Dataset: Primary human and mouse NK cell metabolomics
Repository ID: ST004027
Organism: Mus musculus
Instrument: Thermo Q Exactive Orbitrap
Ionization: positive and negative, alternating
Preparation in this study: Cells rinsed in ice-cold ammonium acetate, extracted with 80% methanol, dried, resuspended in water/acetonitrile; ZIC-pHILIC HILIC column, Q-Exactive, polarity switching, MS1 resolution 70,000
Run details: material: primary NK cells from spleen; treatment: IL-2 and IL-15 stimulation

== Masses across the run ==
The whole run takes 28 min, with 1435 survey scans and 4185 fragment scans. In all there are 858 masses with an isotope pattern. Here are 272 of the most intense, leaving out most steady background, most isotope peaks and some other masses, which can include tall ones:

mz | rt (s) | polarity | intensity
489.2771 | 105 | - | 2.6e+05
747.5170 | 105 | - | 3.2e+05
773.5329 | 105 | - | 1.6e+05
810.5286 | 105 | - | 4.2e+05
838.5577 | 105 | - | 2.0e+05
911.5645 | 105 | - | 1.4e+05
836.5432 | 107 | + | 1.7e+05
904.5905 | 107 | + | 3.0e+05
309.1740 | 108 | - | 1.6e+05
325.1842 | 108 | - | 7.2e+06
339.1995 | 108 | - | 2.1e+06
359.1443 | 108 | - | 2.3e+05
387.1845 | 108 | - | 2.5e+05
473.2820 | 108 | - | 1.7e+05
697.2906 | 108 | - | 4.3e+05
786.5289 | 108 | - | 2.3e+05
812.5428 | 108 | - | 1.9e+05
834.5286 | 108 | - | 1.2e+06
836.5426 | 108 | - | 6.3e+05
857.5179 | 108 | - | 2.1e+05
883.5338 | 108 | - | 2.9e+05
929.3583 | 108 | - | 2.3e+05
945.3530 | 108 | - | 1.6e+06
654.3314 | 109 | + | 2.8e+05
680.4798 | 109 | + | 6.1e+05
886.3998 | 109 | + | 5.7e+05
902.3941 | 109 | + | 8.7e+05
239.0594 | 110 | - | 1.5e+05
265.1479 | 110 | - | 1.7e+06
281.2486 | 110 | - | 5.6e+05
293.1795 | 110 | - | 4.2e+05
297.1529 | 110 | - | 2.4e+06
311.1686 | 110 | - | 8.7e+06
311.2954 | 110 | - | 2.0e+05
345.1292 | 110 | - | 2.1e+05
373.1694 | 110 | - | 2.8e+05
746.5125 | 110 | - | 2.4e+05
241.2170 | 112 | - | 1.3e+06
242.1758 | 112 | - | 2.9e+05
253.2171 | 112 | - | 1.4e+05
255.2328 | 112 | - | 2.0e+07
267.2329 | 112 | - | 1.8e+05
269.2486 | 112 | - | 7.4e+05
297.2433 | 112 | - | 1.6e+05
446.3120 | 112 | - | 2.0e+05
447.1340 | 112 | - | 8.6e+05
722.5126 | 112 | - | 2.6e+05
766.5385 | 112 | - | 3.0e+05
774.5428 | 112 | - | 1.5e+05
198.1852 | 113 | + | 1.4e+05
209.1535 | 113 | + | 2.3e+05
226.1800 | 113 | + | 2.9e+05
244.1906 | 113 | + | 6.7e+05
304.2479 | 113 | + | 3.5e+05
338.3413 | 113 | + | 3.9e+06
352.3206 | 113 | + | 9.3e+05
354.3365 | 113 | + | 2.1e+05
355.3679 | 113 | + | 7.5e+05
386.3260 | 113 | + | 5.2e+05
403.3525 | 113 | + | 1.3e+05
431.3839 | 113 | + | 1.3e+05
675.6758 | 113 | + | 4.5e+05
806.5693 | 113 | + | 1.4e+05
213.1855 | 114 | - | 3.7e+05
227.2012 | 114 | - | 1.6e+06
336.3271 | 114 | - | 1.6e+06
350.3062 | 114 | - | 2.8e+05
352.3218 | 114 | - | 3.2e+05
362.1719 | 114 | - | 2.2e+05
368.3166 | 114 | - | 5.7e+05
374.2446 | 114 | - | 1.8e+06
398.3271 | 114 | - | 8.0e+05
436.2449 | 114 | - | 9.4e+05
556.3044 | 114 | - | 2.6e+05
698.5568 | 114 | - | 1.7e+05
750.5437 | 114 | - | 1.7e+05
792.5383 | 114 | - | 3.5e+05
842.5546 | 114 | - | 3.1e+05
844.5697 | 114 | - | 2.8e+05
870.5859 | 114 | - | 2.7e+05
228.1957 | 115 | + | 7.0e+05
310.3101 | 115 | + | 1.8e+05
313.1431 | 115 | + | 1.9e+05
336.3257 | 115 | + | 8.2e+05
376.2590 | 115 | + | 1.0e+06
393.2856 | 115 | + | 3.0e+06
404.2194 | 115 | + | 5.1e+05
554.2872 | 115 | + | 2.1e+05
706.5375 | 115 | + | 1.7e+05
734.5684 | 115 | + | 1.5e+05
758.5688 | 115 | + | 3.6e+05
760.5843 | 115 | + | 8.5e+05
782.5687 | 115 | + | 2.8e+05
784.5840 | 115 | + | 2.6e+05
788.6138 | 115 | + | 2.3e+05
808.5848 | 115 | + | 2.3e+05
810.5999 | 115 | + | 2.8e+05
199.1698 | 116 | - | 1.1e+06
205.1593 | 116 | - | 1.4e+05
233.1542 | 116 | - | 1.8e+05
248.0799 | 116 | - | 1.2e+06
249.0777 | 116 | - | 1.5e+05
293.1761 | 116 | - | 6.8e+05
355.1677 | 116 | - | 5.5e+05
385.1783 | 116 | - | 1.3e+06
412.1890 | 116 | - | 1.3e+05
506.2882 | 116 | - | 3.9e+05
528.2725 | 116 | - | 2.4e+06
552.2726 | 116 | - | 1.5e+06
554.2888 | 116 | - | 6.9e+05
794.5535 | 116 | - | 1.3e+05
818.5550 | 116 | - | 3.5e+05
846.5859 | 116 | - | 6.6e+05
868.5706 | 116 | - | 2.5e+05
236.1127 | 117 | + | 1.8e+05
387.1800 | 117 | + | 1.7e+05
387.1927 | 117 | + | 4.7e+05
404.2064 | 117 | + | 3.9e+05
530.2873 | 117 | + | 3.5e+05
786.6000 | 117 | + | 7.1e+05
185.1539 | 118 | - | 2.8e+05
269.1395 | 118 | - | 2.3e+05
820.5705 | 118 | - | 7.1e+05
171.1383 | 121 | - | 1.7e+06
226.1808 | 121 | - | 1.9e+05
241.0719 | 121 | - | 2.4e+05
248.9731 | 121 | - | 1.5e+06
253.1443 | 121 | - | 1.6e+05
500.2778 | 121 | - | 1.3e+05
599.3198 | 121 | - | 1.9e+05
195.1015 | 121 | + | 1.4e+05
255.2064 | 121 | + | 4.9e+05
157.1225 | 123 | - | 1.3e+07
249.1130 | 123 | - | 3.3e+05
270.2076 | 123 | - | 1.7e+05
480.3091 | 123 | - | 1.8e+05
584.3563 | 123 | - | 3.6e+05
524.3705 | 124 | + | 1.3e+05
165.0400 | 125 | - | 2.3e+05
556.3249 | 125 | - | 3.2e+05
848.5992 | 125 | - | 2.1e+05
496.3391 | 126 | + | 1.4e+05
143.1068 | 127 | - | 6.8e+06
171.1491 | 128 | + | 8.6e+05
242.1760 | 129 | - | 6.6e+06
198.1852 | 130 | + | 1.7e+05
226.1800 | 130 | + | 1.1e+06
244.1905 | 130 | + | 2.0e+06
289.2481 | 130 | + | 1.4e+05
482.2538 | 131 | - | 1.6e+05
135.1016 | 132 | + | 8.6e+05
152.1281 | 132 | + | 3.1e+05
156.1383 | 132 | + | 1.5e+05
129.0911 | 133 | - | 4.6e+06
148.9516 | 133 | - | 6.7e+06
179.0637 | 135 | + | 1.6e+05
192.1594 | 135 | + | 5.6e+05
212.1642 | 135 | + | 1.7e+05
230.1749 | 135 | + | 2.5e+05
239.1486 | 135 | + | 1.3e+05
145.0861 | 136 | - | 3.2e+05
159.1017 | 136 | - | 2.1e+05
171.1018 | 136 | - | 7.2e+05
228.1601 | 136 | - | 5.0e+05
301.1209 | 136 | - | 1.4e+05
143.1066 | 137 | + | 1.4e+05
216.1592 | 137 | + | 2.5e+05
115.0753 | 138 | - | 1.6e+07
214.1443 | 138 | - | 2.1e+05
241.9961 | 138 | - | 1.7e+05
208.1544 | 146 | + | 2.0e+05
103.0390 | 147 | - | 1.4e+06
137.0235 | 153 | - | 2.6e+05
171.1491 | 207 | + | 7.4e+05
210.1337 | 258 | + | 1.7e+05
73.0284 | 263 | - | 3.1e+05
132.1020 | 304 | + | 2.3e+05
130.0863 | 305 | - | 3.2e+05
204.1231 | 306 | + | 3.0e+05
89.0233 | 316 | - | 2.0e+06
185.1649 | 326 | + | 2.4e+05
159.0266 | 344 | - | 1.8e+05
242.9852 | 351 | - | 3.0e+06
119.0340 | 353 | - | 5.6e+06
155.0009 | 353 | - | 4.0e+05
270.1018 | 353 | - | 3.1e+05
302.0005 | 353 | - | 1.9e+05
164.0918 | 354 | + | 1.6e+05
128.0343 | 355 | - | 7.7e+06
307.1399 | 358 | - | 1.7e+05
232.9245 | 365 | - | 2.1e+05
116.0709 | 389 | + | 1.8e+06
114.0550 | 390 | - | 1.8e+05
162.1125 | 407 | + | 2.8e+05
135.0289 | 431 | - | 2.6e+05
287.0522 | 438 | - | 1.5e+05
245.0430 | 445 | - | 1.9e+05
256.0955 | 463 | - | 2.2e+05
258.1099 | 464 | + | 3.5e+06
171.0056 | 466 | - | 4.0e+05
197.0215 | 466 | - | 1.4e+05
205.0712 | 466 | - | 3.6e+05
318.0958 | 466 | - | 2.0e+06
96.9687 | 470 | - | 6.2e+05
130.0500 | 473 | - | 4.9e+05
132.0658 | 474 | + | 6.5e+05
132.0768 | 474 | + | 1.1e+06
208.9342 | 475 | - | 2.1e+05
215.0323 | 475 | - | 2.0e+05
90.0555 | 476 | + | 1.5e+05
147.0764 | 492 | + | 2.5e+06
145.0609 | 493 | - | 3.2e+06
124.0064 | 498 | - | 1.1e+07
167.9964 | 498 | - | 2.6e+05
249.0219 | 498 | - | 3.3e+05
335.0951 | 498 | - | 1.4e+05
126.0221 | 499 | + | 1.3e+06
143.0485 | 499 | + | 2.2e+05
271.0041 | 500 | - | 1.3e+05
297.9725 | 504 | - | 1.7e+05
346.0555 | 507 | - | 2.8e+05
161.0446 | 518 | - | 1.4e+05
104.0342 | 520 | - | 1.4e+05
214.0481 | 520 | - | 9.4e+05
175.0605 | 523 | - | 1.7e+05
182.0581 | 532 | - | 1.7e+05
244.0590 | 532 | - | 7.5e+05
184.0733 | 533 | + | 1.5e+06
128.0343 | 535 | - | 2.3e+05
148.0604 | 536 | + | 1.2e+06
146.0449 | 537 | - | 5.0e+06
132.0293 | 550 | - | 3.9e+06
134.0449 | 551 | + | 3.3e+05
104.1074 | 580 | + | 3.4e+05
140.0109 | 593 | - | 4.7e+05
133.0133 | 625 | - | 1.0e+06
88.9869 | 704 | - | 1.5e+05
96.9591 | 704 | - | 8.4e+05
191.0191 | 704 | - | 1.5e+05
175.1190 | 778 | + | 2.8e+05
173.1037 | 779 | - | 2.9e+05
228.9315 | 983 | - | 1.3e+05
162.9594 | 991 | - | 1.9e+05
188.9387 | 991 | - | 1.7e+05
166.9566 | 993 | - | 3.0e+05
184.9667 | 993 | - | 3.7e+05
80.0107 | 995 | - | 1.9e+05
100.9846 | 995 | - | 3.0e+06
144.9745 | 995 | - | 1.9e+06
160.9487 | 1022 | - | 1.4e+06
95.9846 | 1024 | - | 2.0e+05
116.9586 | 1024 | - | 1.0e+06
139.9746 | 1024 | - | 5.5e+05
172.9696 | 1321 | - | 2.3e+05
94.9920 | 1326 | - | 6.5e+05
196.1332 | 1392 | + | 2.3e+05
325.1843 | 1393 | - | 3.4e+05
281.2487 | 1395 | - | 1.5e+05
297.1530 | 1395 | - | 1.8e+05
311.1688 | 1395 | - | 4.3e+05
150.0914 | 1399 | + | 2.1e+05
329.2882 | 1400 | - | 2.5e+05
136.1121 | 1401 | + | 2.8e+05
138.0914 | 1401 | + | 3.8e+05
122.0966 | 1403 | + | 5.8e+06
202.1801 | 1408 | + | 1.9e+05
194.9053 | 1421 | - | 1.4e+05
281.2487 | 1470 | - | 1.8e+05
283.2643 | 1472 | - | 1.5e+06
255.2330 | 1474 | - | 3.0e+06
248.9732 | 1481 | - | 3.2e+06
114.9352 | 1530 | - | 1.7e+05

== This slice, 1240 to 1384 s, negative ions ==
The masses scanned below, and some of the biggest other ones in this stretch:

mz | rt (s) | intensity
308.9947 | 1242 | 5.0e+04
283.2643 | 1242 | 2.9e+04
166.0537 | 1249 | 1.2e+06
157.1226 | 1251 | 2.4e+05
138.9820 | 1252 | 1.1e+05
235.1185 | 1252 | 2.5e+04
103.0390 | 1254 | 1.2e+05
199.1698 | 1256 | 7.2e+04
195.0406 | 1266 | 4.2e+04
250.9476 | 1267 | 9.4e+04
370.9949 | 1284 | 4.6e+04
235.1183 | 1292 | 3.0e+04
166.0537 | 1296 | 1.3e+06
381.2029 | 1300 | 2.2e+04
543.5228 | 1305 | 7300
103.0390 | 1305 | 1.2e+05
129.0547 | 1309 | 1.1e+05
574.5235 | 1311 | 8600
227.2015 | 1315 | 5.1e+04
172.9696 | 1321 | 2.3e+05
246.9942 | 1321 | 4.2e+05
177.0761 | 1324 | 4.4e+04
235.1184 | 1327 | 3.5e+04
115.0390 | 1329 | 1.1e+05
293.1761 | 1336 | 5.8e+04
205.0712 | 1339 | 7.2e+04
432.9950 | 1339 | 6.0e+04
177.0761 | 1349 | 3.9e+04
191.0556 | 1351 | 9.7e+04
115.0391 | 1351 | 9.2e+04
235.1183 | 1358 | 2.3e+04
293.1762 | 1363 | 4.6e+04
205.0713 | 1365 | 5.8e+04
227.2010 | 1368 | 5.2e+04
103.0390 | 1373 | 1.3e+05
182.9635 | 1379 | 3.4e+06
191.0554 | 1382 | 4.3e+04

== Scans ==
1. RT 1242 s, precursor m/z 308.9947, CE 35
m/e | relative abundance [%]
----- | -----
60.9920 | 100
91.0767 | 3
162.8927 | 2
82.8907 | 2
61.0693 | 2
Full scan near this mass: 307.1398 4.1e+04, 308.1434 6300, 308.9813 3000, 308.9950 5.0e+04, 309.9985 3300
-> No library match. Formula candidates: C9H11O8P2- 0.35.

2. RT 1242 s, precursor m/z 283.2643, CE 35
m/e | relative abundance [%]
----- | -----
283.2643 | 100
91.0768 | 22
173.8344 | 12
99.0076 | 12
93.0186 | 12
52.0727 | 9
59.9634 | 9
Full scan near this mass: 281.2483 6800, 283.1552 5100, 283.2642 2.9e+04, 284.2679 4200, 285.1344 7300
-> Tentatively stearic acid, CCCCCCCCCCCCCCCCCC(=O)O or a related isomer (C18H36O2, [M-H]-).

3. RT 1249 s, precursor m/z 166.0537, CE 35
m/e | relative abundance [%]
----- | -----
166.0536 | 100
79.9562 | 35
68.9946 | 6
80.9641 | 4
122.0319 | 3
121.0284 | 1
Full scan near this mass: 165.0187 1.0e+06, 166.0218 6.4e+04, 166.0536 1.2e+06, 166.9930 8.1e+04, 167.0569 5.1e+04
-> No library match. Formula candidates: C5H12NO3S- 0.56. If right, neutral C5H13NO3S, [M-H]-.

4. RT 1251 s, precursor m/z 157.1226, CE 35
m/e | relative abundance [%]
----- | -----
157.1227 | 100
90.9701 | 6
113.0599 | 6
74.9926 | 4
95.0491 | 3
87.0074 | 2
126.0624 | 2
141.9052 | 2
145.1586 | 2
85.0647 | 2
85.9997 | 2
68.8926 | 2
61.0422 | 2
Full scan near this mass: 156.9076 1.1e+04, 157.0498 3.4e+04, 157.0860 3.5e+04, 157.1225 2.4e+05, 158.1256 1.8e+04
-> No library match. No formula scored well.

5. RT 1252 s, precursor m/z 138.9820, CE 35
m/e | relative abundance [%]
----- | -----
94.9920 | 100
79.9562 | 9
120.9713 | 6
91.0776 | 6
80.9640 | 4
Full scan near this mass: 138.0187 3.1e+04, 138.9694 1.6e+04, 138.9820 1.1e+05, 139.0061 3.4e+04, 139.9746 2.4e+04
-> Ion CH3N2O4S-, likely [M-H]- of CH4N2O4S; structure open.
Chance of each structure for CH4N2O4S [M-H]-:
- sulfamoylcarbamic acid, NS(=O)(=O)NC(=O)O (in silico) 14%
- not listed 86%

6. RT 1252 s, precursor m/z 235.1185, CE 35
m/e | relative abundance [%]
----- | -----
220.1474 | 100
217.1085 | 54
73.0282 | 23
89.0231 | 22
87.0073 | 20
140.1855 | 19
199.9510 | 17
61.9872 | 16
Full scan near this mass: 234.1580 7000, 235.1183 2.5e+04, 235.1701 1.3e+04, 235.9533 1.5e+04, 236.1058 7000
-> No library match. No formula scored well. Losses from the precursor: H2O to 217.1085. Low-mass fragments fit 89.0231 C3H5O3-, 87.0073 C3H3O3-, 73.0282 C3H5O2-. Possible markers: 89.0231 (lactate).

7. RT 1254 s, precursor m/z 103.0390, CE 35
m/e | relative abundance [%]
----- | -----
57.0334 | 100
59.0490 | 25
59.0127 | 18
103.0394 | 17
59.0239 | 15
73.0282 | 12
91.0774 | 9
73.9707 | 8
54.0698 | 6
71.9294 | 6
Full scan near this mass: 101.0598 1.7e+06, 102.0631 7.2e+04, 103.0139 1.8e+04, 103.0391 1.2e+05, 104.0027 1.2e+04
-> Best ion formula, uncertain: C4H7O3-. The call may need more than this one scan.
Assigned peaks:
- 103.0394 C4H7O3- (precursor)
- 73.0282 C3H5O2- loss of CH2O
- 59.0490 C3H7O- loss of CO2
- 59.0127 C2H3O2- loss of C2H4O
- 57.0334 C3H5O- loss of CH2O2

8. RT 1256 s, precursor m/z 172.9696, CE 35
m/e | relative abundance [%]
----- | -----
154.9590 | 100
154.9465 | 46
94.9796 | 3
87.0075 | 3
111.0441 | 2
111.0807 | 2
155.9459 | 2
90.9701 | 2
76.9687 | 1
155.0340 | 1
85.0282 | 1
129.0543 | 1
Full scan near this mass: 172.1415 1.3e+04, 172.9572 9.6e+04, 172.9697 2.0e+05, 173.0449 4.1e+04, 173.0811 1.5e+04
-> Reads as inorganic or metal-containing ion.

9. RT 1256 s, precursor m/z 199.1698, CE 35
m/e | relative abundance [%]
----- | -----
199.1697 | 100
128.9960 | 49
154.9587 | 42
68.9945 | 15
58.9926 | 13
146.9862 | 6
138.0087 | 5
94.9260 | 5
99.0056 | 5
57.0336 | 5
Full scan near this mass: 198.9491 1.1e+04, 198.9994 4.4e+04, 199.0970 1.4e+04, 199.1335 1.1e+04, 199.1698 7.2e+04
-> Composition C12H23O2-; not identified further. This scan alone may not settle the call. Some main peaks are unassigned, so the spectrum may be mixed. The spectrum may be mixed.

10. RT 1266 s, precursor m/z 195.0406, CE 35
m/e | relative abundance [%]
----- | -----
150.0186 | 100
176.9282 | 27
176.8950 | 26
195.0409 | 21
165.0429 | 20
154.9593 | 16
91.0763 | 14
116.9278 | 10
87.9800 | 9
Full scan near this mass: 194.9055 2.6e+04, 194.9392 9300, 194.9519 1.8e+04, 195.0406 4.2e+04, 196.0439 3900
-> Best ion formula, uncertain: C8H7N2O4-. The spectrum may be mixed.

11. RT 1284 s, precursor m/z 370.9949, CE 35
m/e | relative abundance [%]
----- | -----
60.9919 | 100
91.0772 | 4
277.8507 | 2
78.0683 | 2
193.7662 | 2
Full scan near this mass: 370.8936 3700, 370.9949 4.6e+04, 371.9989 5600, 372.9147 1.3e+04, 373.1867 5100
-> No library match. Formula candidates: C11H9N4O7P2- 0.11.

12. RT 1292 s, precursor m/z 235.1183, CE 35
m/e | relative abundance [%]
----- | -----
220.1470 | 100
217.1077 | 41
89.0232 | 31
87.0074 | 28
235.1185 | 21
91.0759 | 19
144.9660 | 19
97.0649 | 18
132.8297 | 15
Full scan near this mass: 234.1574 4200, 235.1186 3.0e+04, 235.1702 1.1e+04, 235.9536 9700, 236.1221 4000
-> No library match. No formula scored well. Losses from the precursor: H2O to 217.1077. Low-mass fragments fit 91.0759 C4H11O2-, 89.0232 C3H5O3-, 87.0074 C3H3O3-. Possible markers: 89.0232 (lactate).

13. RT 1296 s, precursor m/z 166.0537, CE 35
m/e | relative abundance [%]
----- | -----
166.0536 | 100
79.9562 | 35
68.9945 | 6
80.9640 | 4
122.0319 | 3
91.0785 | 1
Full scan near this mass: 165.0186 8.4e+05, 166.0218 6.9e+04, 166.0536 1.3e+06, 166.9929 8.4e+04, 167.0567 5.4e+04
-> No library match. Formula candidates: C5H12NO3S- 0.61. If right, neutral C5H13NO3S, [M-H]-.

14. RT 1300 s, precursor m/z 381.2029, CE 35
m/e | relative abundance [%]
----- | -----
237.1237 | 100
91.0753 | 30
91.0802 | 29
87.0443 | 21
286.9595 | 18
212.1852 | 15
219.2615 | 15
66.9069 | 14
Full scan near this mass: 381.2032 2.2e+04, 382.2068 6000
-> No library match. No formula scored well. Low-mass fragments fit 91.0753 C4H11O2-, 87.0443 C4H7O2-.

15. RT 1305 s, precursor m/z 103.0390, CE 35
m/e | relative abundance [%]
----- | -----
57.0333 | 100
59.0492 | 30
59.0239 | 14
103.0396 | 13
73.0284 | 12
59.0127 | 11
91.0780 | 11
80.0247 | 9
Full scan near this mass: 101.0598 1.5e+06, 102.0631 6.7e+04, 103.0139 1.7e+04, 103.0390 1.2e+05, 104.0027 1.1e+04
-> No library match. Formula candidates: C4H7O3- 0.81. Assuming C4H7O3-: assigned ions: 73.0284 C3H5O2-, 59.0492 C3H7O-, 59.0127 C2H3O2-, 57.0333 C3H5O-. Losses from the precursor: CH2O to 73.0284, CO2 to 59.0492, CH2O2 to 57.0333.

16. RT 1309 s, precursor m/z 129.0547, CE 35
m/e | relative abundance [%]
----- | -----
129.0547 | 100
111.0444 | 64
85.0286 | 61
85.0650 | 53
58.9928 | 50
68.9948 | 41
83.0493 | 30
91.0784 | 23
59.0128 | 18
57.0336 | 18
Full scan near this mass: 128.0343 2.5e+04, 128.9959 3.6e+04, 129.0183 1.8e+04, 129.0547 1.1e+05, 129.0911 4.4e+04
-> Best ion formula, uncertain: C6H9O3-.
Assigned peaks:
- 129.0547 C6H9O3- (precursor)
- 111.0444 C6H7O2- loss of H2O
- 85.0650 C5H9O- loss of CO2
- 85.0286 C4H5O2- loss of C2H4O
- 83.0493 C5H7O- loss of CH2O2
- 59.0128 C2H3O2- loss of C4H6O
- 57.0336 C3H5O- loss of C3H4O2

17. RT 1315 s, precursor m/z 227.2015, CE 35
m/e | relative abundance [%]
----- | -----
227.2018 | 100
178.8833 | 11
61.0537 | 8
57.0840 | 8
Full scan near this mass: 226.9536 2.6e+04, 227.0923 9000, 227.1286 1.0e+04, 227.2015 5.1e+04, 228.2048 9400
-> Best ion formula, uncertain: C14H27O2-. The spectrum may be mixed.

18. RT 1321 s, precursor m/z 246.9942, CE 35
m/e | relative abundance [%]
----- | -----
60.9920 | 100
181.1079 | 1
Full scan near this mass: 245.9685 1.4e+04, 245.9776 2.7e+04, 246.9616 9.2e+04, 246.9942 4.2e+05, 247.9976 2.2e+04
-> Best ion formula, uncertain: C10H9Cl2O3-.
Assigned peaks:
- 60.9920 CHO3-
Chance of each structure for C10H10Cl2O3 [M-H]-:
- 4-(2,4-Dichlorophenoxy)butanoic acid, O=C(O)CCCOc1ccc(Cl)cc1Cl 30%
- not listed 70%

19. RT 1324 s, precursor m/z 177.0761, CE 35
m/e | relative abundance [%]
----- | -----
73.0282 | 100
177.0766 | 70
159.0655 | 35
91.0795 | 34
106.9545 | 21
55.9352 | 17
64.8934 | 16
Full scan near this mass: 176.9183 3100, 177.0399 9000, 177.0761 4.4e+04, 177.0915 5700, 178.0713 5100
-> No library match. No formula scored well. Losses from the precursor: H2O to 159.0655. Low-mass fragments fit 73.0282 C3H5O2-.

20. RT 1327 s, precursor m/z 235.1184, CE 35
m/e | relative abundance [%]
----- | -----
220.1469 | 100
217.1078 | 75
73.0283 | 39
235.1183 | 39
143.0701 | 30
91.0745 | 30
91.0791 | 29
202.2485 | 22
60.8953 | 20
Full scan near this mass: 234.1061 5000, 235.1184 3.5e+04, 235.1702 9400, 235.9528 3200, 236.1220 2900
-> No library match. No formula scored well. Losses from the precursor: H2O to 217.1078. Low-mass fragments fit 73.0283 C3H5O2-.

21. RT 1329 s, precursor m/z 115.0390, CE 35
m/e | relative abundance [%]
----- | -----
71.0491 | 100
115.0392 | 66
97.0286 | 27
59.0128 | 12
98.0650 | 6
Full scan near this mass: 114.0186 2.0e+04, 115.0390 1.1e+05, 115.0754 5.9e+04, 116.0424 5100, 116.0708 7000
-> Ion C5H7O3-, likely [M-H]- of C5H8O3; structure open.
Assigned peaks:
- 115.0392 C5H7O3- (precursor)
- 97.0286 C5H5O2- loss of H2O
- 71.0491 C4H7O- loss of CO2
- 59.0128 C2H3O2- loss of C3H4O
Chance of each structure for C5H8O3 [M-H]-:
- 5-oxopentanoate, O=CCCCC(=O)O 18%
- Levulinic acid, CC(=O)CCC(=O)O 7%
- 4-hydroxypent-2-enoic acid, CC(O)C=CC(=O)O 6%
- 2-Methylacetoacetic acid, CC(=O)C(C)C(=O)O 4%
- 5-hydroxypent-4-enoic acid, O=C(O)CCC=CO (in silico) 3%
- not listed 62%

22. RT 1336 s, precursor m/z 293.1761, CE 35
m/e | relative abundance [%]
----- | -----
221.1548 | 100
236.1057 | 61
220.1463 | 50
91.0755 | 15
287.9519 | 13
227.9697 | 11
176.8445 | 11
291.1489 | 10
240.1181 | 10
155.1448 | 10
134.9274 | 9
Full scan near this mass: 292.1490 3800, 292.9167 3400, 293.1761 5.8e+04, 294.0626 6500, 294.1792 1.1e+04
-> Ion C17H25O4-, likely [M-H]- of C17H26O4; structure open.
Assigned peaks:
- 221.1548 C14H21O2- loss of C3H4O2
- 155.1448 C10H19O-
- 91.0755 C4H11O2-
Chance of each structure for C17H26O4 [M-H]-:
- CC(C)(C)C1=CC(O)(CCC(=O)O)C=C(C(C)(C)C)C1=O 33%
- 2-(3,5-ditert-butyl-4-hydroxyphenoxy)propanoic acid, CC(Oc1cc(C(C)(C)C)c(O)c(C(C)(C)C)c1)C(=O)O 10%
- not listed 57%

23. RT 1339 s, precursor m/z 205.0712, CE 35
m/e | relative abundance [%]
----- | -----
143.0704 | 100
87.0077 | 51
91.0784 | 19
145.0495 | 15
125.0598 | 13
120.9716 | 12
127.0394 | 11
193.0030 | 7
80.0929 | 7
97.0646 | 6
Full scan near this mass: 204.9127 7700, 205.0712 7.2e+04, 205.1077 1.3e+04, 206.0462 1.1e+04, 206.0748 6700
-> Composition C8H13O6-; not identified further.
Assigned peaks:
- 145.0495 C6H9O4- loss of C2H4O2
- 143.0704 C7H11O3- loss of CH2O3
- 127.0394 C6H7O3- loss of C2H6O3
- 125.0598 C7H9O2- loss of CH4O4
- 97.0646 C6H9O-
- 91.0784 C4H11O2-
- 87.0077 C3H3O3-

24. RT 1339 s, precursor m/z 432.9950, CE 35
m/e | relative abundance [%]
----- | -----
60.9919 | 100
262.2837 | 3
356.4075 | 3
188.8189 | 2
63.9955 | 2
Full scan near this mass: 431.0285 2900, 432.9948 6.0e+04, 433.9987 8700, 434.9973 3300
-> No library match. Formula candidates: C14H9O16- 0.21.

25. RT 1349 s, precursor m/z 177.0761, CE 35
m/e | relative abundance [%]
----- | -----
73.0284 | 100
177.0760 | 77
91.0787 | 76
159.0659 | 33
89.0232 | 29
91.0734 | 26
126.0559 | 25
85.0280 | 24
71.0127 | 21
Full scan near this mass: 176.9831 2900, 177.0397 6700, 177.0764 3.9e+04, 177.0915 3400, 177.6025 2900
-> Formula only (level 4): ion C7H13O5-; adduct uncertain.
Assigned peaks:
- 177.0760 C7H13O5- (precursor)
- 159.0659 C7H11O4- loss of H2O
- 91.0787 C4H11O2- loss of C3H2O3
- 89.0232 C3H5O3- loss of C4H8O2
- 85.0280 C4H5O2- loss of C3H8O3
- 73.0284 C3H5O2-
- 71.0127 C3H3O2-

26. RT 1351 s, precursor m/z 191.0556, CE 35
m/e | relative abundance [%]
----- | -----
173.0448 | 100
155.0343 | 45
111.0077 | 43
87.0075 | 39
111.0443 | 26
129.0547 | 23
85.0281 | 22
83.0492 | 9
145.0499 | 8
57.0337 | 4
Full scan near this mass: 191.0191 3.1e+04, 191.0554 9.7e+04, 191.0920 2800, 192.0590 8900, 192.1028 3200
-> Best ion formula, uncertain: C7H11O6-.
Assigned peaks:
- 173.0448 C7H9O5- loss of H2O
- 155.0343 C7H7O4- loss of 2 H2O
- 145.0499 C6H9O4- loss of CH2O2
- 129.0547 C6H9O3- loss of CH2O3
- 111.0443 C6H7O2- loss of CH4O4
- 111.0077 C5H3O3-
- 87.0075 C3H3O3-
- 85.0281 C4H5O2-
- 83.0492 C5H7O-
- 57.0337 C3H5O-

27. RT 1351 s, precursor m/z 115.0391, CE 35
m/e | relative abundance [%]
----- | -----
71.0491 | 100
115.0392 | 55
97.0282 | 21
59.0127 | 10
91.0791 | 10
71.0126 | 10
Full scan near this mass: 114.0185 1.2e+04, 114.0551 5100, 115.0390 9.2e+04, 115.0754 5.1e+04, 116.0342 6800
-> Ion C5H7O3-, likely [M-H]- of C5H8O3; structure open.
Assigned peaks:
- 115.0392 C5H7O3- (precursor)
- 97.0282 C5H5O2- loss of H2O
- 71.0491 C4H7O- loss of CO2
- 71.0126 C3H3O2- loss of C2H4O
- 59.0127 C2H3O2- loss of C3H4O
Chance of each structure for C5H8O3 [M-H]-:
- 5-oxopentanoate, O=CCCCC(=O)O 18%
- Levulinic acid, CC(=O)CCC(=O)O 7%
- 4-hydroxypent-2-enoic acid, CC(O)C=CC(=O)O 6%
- 2-Methylacetoacetic acid, CC(=O)C(C)C(=O)O 4%
- 5-hydroxypent-4-enoic acid, O=C(O)CCC=CO (in silico) 3%
- not listed 62%

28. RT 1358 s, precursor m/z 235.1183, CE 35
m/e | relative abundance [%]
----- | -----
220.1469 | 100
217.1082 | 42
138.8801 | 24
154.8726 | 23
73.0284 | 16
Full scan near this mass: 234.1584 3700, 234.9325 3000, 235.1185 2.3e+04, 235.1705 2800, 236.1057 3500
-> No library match. No formula scored well. Losses from the precursor: H2O to 217.1082. Low-mass fragments fit 73.0284 C3H5O2-.

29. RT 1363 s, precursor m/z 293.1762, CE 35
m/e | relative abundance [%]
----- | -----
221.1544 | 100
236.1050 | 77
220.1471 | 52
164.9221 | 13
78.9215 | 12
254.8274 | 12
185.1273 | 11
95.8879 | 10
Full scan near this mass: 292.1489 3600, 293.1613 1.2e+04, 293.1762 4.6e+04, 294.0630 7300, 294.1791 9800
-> Tentatively CC(C)(C)C1=CC(O)(CCC(=O)O)C=C(C(C)(C)C)C1=O or a related isomer (C17H26O4, [M-H]-).
Assigned peaks:
- 221.1544 C14H21O2- loss of C3H4O2
Chance of each structure for C17H26O4 [M-H]-:
- CC(C)(C)C1=CC(O)(CCC(=O)O)C=C(C(C)(C)C)C1=O 33%
- 2-(3,5-ditert-butyl-4-hydroxyphenoxy)propanoic acid, CC(Oc1cc(C(C)(C)C)c(O)c(C(C)(C)C)c1)C(=O)O 10%
- not listed 57%

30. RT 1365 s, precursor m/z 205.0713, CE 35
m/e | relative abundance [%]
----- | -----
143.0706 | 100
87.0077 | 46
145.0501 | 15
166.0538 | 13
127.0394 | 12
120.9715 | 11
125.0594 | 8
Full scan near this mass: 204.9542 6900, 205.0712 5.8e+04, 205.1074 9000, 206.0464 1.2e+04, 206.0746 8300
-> Composition C8H13O6-; not identified further.
Assigned peaks:
- 145.0501 C6H9O4- loss of C2H4O2
- 143.0706 C7H11O3- loss of CH2O3
- 127.0394 C6H7O3- loss of C2H6O3
- 87.0077 C3H3O3-

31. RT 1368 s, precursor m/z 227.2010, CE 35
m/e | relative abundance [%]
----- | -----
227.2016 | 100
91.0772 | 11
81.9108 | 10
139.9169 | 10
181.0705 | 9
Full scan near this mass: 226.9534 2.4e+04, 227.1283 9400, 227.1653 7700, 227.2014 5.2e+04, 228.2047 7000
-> Best ion formula, uncertain: C14H27O2-.

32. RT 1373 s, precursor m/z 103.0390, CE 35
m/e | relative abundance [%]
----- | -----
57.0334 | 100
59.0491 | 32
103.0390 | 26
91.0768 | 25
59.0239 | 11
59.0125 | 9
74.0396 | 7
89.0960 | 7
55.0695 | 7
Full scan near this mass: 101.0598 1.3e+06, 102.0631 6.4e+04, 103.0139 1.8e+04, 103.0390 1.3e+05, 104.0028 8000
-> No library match. Formula candidates: C4H7O3- 0.75. Assuming C4H7O3-: fragment formulas: 59.0491 C3H7O-, 59.0125 C2H3O2-, 57.0334 C3H5O-. Losses from the precursor: CO2 to 59.0491, CH2O2 to 57.0334.

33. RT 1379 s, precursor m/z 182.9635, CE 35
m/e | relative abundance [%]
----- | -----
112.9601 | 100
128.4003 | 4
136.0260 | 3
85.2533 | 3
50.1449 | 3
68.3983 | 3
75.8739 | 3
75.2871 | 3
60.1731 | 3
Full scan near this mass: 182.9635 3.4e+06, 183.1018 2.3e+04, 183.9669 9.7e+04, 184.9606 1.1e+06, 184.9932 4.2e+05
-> Best ion formula, uncertain: C3HClF5O-.
Assigned peaks:
- 112.9601 C2ClF2O- loss of CHF3

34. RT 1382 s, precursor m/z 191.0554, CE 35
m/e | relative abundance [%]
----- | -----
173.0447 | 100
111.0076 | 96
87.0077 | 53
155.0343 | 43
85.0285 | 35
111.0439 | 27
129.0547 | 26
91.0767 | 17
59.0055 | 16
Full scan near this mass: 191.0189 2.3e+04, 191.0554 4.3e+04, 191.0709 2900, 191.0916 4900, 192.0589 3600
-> Best ion formula, uncertain: C7H11O6-.
Assigned peaks:
- 173.0447 C7H9O5- loss of H2O
- 155.0343 C7H7O4- loss of 2 H2O
- 129.0547 C6H9O3- loss of CH2O3
- 111.0439 C6H7O2- loss of CH4O4
- 111.0076 C5H3O3-
- 91.0767 C4H11O2- loss of C3O4
- 87.0077 C3H3O3-
- 85.0285 C4H5O2-

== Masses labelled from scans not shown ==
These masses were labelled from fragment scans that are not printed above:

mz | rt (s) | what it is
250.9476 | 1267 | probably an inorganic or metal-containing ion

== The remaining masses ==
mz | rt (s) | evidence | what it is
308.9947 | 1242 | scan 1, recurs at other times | not assigned (perhaps background, or a peak's tail)
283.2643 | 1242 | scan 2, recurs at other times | tentatively stearic acid or an isomer, C18H36O2 [M-H]- (perhaps background, or a peak's tail)
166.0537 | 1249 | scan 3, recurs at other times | not assigned (perhaps background, or a peak's tail)
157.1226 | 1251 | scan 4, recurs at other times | not assigned (perhaps background, or a peak's tail)
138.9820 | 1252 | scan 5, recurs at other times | probably CH4N2O4S [M-H]- (perhaps background, or a peak's tail)
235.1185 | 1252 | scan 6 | not assigned
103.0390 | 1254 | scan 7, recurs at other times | tentatively C4H7O3- (perhaps background, or a peak's tail)
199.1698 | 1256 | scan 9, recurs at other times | probably C12H23O2- (the spectrum may be mixed) (perhaps background, or a peak's tail)
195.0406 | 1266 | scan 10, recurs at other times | tentatively C8H7N2O4- (the spectrum may be mixed) (perhaps background, or a peak's tail)
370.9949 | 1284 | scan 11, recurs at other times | not assigned (perhaps background, or a peak's tail)
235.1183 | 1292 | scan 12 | not assigned
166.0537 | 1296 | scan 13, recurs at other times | not assigned (perhaps background, or a peak's tail)
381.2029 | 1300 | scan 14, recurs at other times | not assigned (perhaps background, or a peak's tail)
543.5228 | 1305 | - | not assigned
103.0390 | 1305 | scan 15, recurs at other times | not assigned (perhaps background, or a peak's tail)
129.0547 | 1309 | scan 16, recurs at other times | tentatively C6H9O3- (perhaps background, or a peak's tail)
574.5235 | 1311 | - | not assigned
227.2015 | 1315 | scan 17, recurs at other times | tentatively C14H27O2- (the spectrum may be mixed) (perhaps background, or a peak's tail)
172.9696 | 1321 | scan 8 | probably an inorganic or metal-containing ion
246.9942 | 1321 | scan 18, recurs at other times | tentatively C10H9Cl2O3- (perhaps background, or a peak's tail)
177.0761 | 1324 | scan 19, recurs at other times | not assigned (perhaps background, or a peak's tail)
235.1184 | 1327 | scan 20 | not assigned
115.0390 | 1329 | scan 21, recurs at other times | probably C5H8O3 [M-H]- (perhaps background, or a peak's tail)
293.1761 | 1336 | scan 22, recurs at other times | probably C17H26O4 [M-H]- (perhaps background, or a peak's tail)
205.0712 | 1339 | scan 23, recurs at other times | C8H13O6- (perhaps background, or a peak's tail)
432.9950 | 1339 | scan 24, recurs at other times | not assigned (perhaps background, or a peak's tail)
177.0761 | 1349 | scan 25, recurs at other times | C7H13O5- (perhaps background, or a peak's tail)
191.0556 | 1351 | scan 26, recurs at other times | tentatively C7H11O6- (perhaps background, or a peak's tail)
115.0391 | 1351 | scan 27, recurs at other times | probably C5H8O3 [M-H]- (perhaps background, or a peak's tail)
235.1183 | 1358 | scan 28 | not assigned
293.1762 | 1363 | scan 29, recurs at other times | tentatively CC(C)(C)C1=CC(O)(CCC(=O)O)C=C(C(C)(C)C)C1=O or an isomer, C17H26O4 [M-H]-, usually a lab contaminant (perhaps background, or a peak's tail)
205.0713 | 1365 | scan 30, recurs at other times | C8H13O6- (perhaps background, or a peak's tail)
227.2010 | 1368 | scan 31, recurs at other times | tentatively C14H27O2- (perhaps background, or a peak's tail)
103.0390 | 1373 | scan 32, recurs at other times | not assigned (perhaps background, or a peak's tail)
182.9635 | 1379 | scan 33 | tentatively C3HClF5O-
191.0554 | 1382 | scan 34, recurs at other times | tentatively C7H11O6- (perhaps background, or a peak's tail)